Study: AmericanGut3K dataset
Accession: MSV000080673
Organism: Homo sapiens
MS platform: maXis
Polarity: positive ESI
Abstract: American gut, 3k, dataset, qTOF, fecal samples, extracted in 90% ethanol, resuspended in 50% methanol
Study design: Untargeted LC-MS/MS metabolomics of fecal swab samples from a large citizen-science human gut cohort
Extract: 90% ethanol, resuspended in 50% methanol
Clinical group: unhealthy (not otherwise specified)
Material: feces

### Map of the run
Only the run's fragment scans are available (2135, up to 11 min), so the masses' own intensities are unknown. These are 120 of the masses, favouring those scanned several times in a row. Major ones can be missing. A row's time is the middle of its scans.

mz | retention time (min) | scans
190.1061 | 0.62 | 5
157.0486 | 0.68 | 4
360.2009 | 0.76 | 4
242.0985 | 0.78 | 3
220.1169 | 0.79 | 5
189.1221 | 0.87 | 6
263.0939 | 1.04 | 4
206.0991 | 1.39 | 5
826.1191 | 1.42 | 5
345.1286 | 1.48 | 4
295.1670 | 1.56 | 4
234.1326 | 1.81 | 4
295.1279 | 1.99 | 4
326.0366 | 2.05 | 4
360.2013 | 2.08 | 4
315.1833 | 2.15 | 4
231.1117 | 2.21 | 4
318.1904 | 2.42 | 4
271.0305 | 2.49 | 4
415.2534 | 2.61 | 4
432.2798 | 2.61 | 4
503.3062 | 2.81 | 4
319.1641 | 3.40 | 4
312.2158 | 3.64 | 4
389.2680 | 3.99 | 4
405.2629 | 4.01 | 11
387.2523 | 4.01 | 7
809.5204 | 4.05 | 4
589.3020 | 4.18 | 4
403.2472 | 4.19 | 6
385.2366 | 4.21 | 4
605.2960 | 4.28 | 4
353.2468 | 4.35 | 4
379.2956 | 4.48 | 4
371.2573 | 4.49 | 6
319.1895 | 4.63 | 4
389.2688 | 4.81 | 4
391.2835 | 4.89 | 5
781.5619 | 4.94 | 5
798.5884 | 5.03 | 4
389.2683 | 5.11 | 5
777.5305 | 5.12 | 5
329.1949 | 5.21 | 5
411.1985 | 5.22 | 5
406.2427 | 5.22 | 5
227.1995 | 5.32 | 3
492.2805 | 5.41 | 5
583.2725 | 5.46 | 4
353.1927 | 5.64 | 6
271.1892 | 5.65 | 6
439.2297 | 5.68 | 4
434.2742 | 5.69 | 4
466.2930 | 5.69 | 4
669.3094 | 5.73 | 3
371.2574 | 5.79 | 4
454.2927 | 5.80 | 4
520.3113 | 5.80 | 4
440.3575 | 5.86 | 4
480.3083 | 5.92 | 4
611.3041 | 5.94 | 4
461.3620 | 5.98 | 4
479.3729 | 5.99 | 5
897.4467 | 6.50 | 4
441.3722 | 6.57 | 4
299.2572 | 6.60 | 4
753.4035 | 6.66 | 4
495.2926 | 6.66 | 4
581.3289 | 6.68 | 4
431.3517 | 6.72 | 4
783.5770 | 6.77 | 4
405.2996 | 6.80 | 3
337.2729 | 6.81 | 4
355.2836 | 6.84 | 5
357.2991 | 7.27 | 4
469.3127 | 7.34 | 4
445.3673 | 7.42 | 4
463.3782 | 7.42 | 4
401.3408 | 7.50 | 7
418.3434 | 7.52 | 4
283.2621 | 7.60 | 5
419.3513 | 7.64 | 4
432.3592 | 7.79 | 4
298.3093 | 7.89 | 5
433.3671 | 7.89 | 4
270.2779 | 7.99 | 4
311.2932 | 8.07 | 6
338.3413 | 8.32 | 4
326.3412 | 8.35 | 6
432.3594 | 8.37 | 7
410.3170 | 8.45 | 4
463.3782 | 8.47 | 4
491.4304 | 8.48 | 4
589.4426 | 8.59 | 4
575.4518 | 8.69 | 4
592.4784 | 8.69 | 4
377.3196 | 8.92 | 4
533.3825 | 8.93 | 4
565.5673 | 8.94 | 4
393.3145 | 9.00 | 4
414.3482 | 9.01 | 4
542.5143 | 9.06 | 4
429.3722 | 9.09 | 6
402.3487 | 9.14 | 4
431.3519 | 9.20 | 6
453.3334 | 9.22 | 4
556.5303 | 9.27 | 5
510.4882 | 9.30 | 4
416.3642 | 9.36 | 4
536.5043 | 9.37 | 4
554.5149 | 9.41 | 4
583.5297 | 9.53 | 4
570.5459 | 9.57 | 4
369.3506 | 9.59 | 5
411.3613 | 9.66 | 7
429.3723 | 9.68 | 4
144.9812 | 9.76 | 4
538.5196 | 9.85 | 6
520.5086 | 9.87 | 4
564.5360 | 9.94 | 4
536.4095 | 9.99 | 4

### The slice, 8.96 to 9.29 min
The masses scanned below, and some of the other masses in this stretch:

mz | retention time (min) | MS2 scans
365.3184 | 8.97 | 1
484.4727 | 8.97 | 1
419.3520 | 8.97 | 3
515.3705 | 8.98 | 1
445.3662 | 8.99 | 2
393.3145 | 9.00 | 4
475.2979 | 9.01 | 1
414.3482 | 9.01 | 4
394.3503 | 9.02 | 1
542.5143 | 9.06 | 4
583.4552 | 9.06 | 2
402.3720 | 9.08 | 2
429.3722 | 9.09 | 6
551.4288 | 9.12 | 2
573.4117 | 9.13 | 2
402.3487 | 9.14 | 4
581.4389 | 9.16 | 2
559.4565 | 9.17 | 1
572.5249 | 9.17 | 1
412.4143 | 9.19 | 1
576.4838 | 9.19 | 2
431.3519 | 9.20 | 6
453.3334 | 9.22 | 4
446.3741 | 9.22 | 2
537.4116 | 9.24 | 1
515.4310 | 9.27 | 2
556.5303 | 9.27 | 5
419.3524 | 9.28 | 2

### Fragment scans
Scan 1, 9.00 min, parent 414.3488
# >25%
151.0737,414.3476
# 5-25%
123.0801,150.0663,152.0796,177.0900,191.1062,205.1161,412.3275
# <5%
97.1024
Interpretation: Tentative formulas, best first: C24H49NO2P+, score 0.08.

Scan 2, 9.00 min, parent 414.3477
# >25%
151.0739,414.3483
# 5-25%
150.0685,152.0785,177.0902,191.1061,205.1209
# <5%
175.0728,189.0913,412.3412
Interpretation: Tentative formulas, best first: C26H44N3O+, score 0.11.

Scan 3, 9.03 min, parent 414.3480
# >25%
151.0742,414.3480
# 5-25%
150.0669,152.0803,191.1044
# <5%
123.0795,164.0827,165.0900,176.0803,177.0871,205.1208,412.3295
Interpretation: Tentative formulas, best first: C26H44N3O+, score 0.13.

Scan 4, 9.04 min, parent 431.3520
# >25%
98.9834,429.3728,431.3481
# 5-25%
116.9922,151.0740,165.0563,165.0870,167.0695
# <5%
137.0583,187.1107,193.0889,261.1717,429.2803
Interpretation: Ion formula probably C28H47O3+. This scan alone may not settle the call. Much of the strong signal is not assigned to this ion.

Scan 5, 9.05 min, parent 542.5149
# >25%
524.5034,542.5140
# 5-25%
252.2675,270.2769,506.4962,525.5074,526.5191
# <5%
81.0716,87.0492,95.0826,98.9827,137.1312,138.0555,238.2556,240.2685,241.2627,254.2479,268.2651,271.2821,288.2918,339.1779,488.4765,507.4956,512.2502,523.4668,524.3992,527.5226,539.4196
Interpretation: Likely formula C33H67NO4 ([M+H]+, ion C33H68NO4+). Likely class: Sphingolipids.
Fragment ions:
  542.5140 C33H68NO4+ (precursor)
  524.5034 C33H66NO3+ loss of H2O
  488.4765 C33H62NO+ loss of 3 H2O
  270.2769 C17H36NO+
  254.2479 C16H32NO+
  252.2675 C17H34N+
  240.2685 C16H34N+
  137.1312 C10H17+

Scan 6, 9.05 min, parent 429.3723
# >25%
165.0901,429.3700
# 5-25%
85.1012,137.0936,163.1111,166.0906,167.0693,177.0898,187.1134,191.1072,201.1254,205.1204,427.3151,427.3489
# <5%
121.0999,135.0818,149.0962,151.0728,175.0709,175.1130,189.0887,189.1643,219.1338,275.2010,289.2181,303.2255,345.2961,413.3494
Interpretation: Ion formula C29H49O2+; adduct and structure open.
Fragment ions:
  429.3700 C29H49O2+ (precursor)
  275.2010 C18H27O2+
  205.1204 C13H17O2+
  201.1254 C14H17O+
  191.1072 C12H15O2+
  189.1643 C14H21+
  189.0887 C12H13O2+
  177.0898 C11H13O2+
  165.0901 C10H13O2+
  163.1111 C11H15O+
  149.0962 C10H13O+
  121.0999 C9H13+
  85.1012 C6H13+

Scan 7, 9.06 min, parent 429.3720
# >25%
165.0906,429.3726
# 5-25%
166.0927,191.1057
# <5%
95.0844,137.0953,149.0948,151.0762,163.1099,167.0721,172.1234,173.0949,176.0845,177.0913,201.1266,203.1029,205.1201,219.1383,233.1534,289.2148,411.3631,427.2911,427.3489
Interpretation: Ion formula C29H49O2+; adduct and structure open.
Possible structures for C29H48O2 [M+H]+ (probability):
  0.45 Cc1c(C)c2c(c(C)c1O)C=CC(C)(CCCC(C)CCCC(C)CCCC(C)C)O2
  0.03 C=C(C)C(CCC(C)CCCC(C)C)CCC1(C)CCc2c(C)c(O)c(C)c(C)c2O1
  0.52 other
Fragment ions:
  429.3726 C29H49O2+ (precursor)
  411.3631 C29H47O+ loss of H2O
  289.2148 C19H29O2+
  233.1534 C15H21O2+
  219.1383 C14H19O2+
  205.1201 C13H17O2+
  201.1266 C14H17O+
  191.1057 C12H15O2+
  177.0913 C11H13O2+
  173.0949 C12H13O+
  165.0906 C10H13O2+
  163.1099 C11H15O+
  149.0948 C10H13O+
  137.0953 C9H13O+
  95.0844 C7H11+

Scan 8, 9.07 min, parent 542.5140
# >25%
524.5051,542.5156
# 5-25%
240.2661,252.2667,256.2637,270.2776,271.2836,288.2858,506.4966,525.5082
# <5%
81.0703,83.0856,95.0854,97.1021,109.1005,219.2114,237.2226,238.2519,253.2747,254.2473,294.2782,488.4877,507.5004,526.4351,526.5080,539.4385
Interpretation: Likely formula C33H67NO4 ([M+H]+, ion C33H68NO4+). Likely class: Sphingolipids.
Fragment ions:
  542.5156 C33H68NO4+ (precursor)
  524.5051 C33H66NO3+ loss of H2O
  294.2782 C19H36NO+
  288.2858 C17H38NO2+
  270.2776 C17H36NO+
  256.2637 C16H34NO+
  254.2473 C16H32NO+
  252.2667 C17H34N+
  240.2661 C16H34N+
  238.2519 C16H32N+
  219.2114 C16H27+
  109.1005 C8H13+
  95.0854 C7H11+
  83.0856 C6H11+
  81.0703 C6H9+

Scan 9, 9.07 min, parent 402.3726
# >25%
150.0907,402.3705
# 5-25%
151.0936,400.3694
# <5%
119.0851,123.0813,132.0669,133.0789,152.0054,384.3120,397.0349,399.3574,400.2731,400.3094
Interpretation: Ion formula probably C27H48NO+. This scan alone may not settle the call.
Fragment ions:
  402.3705 C27H48NO+ (precursor)
  150.0907 C9H12NO+
  119.0851 C9H11+

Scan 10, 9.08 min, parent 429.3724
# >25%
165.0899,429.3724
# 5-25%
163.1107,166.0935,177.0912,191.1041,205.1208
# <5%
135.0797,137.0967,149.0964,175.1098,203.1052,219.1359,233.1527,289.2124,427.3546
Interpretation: Ion formula C29H49O2+; adduct and structure open. Likely class: Prenol lipids.
Fragment ions:
  429.3724 C29H49O2+ (precursor)
  289.2124 C19H29O2+
  233.1527 C15H21O2+
  219.1359 C14H19O2+
  205.1208 C13H17O2+
  203.1052 C13H15O2+
  191.1041 C12H15O2+
  177.0912 C11H13O2+
  175.1098 C12H15O+
  165.0899 C10H13O2+
  163.1107 C11H15O+
  149.0964 C10H13O+
  137.0967 C9H13O+
  135.0797 C9H11O+

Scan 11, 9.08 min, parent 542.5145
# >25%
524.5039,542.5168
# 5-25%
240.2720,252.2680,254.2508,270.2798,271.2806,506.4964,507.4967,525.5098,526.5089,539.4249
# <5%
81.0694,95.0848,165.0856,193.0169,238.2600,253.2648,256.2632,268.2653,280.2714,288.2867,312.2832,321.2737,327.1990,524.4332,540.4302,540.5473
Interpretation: Tentative formulas, best first: C33H68NO4+, score 0.95. The first would be C33H67NO4 as [M+H]+. Under C33H68NO4+: assigned ions: 524.5039 C33H66NO3+, 288.2867 C17H38NO2+, 270.2798 C17H36NO+, 256.2632 C16H34NO+, 252.2680 C17H34N+, 95.0848 C7H11+, 81.0694 C6H9+. Losses from the precursor: H2O to 524.5039.

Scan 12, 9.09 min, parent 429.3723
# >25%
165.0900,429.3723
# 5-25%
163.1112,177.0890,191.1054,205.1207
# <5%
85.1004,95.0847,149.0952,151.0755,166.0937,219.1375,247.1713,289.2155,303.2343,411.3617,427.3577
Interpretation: Ion formula C29H49O2+; adduct and structure open.
Fragment ions:
  429.3723 C29H49O2+ (precursor)
  411.3617 C29H47O+ loss of H2O
  289.2155 C19H29O2+
  219.1375 C14H19O2+
  205.1207 C13H17O2+
  191.1054 C12H15O2+
  177.0890 C11H13O2+
  165.0900 C10H13O2+
  163.1112 C11H15O+
  151.0755 C9H11O2+
  149.0952 C10H13O+
  95.0847 C7H11+
  85.1004 C6H13+

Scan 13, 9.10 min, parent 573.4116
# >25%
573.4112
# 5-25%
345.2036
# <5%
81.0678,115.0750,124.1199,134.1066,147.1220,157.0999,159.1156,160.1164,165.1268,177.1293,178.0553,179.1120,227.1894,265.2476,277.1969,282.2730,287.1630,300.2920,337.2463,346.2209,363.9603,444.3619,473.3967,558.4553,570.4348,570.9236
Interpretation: Ion formula probably C33H58NaO6+.

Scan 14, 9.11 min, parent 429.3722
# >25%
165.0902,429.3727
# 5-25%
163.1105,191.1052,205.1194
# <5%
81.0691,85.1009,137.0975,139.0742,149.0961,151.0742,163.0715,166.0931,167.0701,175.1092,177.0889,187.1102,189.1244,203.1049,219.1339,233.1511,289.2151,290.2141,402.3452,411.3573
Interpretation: Ion formula C29H49O2+; adduct and structure open. Likely class: Prenol lipids.
Possible structures (probability):
  0.12 Cc1c(C)c2c(c(C)c1O)C=CC(C)(CCCC(C)CCCC(C)CCCC(C)C)O2 as [M+H]+
  0.09 Tocopherylquinone, CC1=C(C)C(=O)C(CCC(C)(O)CCCC(C)CCCC(C)CCCC(C)C)=C(C)C1=O as [M+H-H2O]+
  0.04 Cc1c(C)c2c(c(C)c1O)CCC(C)(CCCC(C)CCCC(C)CCCC(C)(C)O)O2 as [M+H-H2O]+
  0.03 13-hydroxy-alpha-tocopherol, Cc1c(C)c2c(c(C)c1O)CCC(C)(CCCC(C)CCCC(C)CCCC(C)CO)O2 as [M+H-H2O]+
  0.72 other
Fragment ions:
  429.3727 C29H49O2+ (precursor)
  411.3573 C29H47O+ loss of H2O
  289.2151 C19H29O2+
  233.1511 C15H21O2+
  205.1194 C13H17O2+
  203.1049 C13H15O2+
  191.1052 C12H15O2+
  187.1102 C13H15O+
  177.0889 C11H13O2+
  165.0902 C10H13O2+
  163.1105 C11H15O+
  151.0742 C9H11O2+
  149.0961 C10H13O+
  139.0742 C8H11O2+
  85.1009 C6H13+
  81.0691 C6H9+

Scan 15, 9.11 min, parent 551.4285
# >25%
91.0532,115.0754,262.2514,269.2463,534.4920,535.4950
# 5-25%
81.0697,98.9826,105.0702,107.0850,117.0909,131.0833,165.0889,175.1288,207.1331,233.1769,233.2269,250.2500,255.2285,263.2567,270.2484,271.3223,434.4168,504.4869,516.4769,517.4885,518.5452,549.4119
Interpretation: By mass alone: 107.0850 C8H11+, 105.0702 C8H9+, 81.0697 C6H9+.

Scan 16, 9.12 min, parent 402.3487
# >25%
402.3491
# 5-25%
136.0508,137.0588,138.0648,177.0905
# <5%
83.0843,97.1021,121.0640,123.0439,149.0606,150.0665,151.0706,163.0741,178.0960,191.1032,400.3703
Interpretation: By mass alone: 97.1021 C7H13+, 83.0843 C6H11+.

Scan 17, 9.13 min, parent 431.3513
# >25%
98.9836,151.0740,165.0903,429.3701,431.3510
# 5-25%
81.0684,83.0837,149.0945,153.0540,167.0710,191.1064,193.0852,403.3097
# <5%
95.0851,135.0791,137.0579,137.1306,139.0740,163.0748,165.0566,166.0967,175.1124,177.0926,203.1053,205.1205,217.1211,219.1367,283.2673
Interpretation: Ion formula probably C28H47O3+. This scan alone may not settle the call.

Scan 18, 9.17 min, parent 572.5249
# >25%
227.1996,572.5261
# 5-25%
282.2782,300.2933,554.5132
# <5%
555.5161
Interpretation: Ion formula C34H70NO5+; adduct and structure open.
Fragment ions:
  572.5261 C34H70NO5+ (precursor)
  554.5132 C34H68NO4+ loss of H2O
  282.2782 C18H36NO+
  227.1996 C14H27O2+

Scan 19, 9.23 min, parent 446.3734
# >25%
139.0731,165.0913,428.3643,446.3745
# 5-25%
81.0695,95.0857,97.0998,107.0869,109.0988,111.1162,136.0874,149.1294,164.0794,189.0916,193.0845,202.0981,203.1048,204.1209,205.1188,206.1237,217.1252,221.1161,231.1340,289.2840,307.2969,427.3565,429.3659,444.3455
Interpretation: Tentative formulas, best first: C27H48N3O2+, score 0.85. The first would be C27H47N3O2 as [M+H]+. Under C27H48N3O2+: assigned ions: 428.3643 C27H46N3O+, 307.2969 C21H39O+, 289.2840 C16H37N2O2+, 203.1048 C13H15O2+, 189.0916 C12H13O2+, 165.0913 C10H13O2+, 111.1162 C8H15+, 97.0998 C7H13+, 95.0857 C7H11+, 81.0695 C6H9+.

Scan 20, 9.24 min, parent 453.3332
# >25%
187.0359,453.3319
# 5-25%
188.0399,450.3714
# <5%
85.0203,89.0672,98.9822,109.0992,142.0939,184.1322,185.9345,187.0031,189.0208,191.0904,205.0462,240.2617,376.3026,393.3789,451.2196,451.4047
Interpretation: Ion formula C30H45O3+; adduct and structure open. This scan alone may not settle the call.

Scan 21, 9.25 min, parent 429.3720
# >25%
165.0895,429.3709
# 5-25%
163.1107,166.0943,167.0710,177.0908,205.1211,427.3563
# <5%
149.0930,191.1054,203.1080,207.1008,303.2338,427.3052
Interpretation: Ion formula C29H49O2+; adduct and structure open.
Fragment ions:
  429.3709 C29H49O2+ (precursor)
  205.1211 C13H17O2+
  191.1054 C12H15O2+
  177.0908 C11H13O2+
  165.0895 C10H13O2+
  163.1107 C11H15O+

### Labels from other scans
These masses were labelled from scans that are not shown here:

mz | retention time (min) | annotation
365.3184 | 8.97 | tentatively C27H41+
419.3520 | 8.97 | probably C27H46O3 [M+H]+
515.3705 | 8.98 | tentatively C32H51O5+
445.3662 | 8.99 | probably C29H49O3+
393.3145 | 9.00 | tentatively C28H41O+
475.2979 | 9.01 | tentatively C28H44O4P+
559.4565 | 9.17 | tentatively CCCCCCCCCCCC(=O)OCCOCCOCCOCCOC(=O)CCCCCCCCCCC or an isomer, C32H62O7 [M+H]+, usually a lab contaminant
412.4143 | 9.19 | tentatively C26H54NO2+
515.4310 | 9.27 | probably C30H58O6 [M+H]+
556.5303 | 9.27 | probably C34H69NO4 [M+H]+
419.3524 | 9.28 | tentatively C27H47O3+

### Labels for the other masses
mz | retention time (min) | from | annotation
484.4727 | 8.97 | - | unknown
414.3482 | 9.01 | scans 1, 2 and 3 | unknown
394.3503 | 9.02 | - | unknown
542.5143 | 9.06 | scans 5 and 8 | probably C33H67NO4 [M+H]+
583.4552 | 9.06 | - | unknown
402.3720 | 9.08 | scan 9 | tentatively C27H48NO+
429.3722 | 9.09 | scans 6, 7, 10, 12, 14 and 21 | C29H49O2+
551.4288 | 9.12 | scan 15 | unknown
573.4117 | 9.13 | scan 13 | tentatively C33H58NaO6+
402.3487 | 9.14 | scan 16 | unknown
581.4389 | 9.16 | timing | probably [M+Na]+ of the molecule that gives 559.4565 (C32H62O7), usually a lab contaminant
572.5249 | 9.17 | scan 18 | C34H70NO5+
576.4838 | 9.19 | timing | probably [M+NH4]+ of the molecule that gives 559.4565 (C32H62O7), usually a lab contaminant
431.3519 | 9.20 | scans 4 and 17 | tentatively C28H47O3+ (the spectrum may be mixed)
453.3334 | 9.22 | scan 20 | probably C30H45O3+
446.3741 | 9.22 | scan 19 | unknown
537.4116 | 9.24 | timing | probably [M+Na]+ of the molecule that gives 515.4310 (C30H58O6)

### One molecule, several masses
- At 9.17 min, 3 masses probably come from one molecule, tentatively CCCCCCCCCCCC(=O)OCCOCCOCCOCCOC(=O)CCCCCCCCCCC or an isomer (C32H62O7), usually a lab contaminant: 559.4565 [M+H]+, 581.4389 [M+Na]+ and 576.4838 [M+NH4]+.
- At 9.27 min, 2 masses probably come from one molecule, C30H58O6: 515.4310 [M+H]+ and 537.4116 [M+Na]+.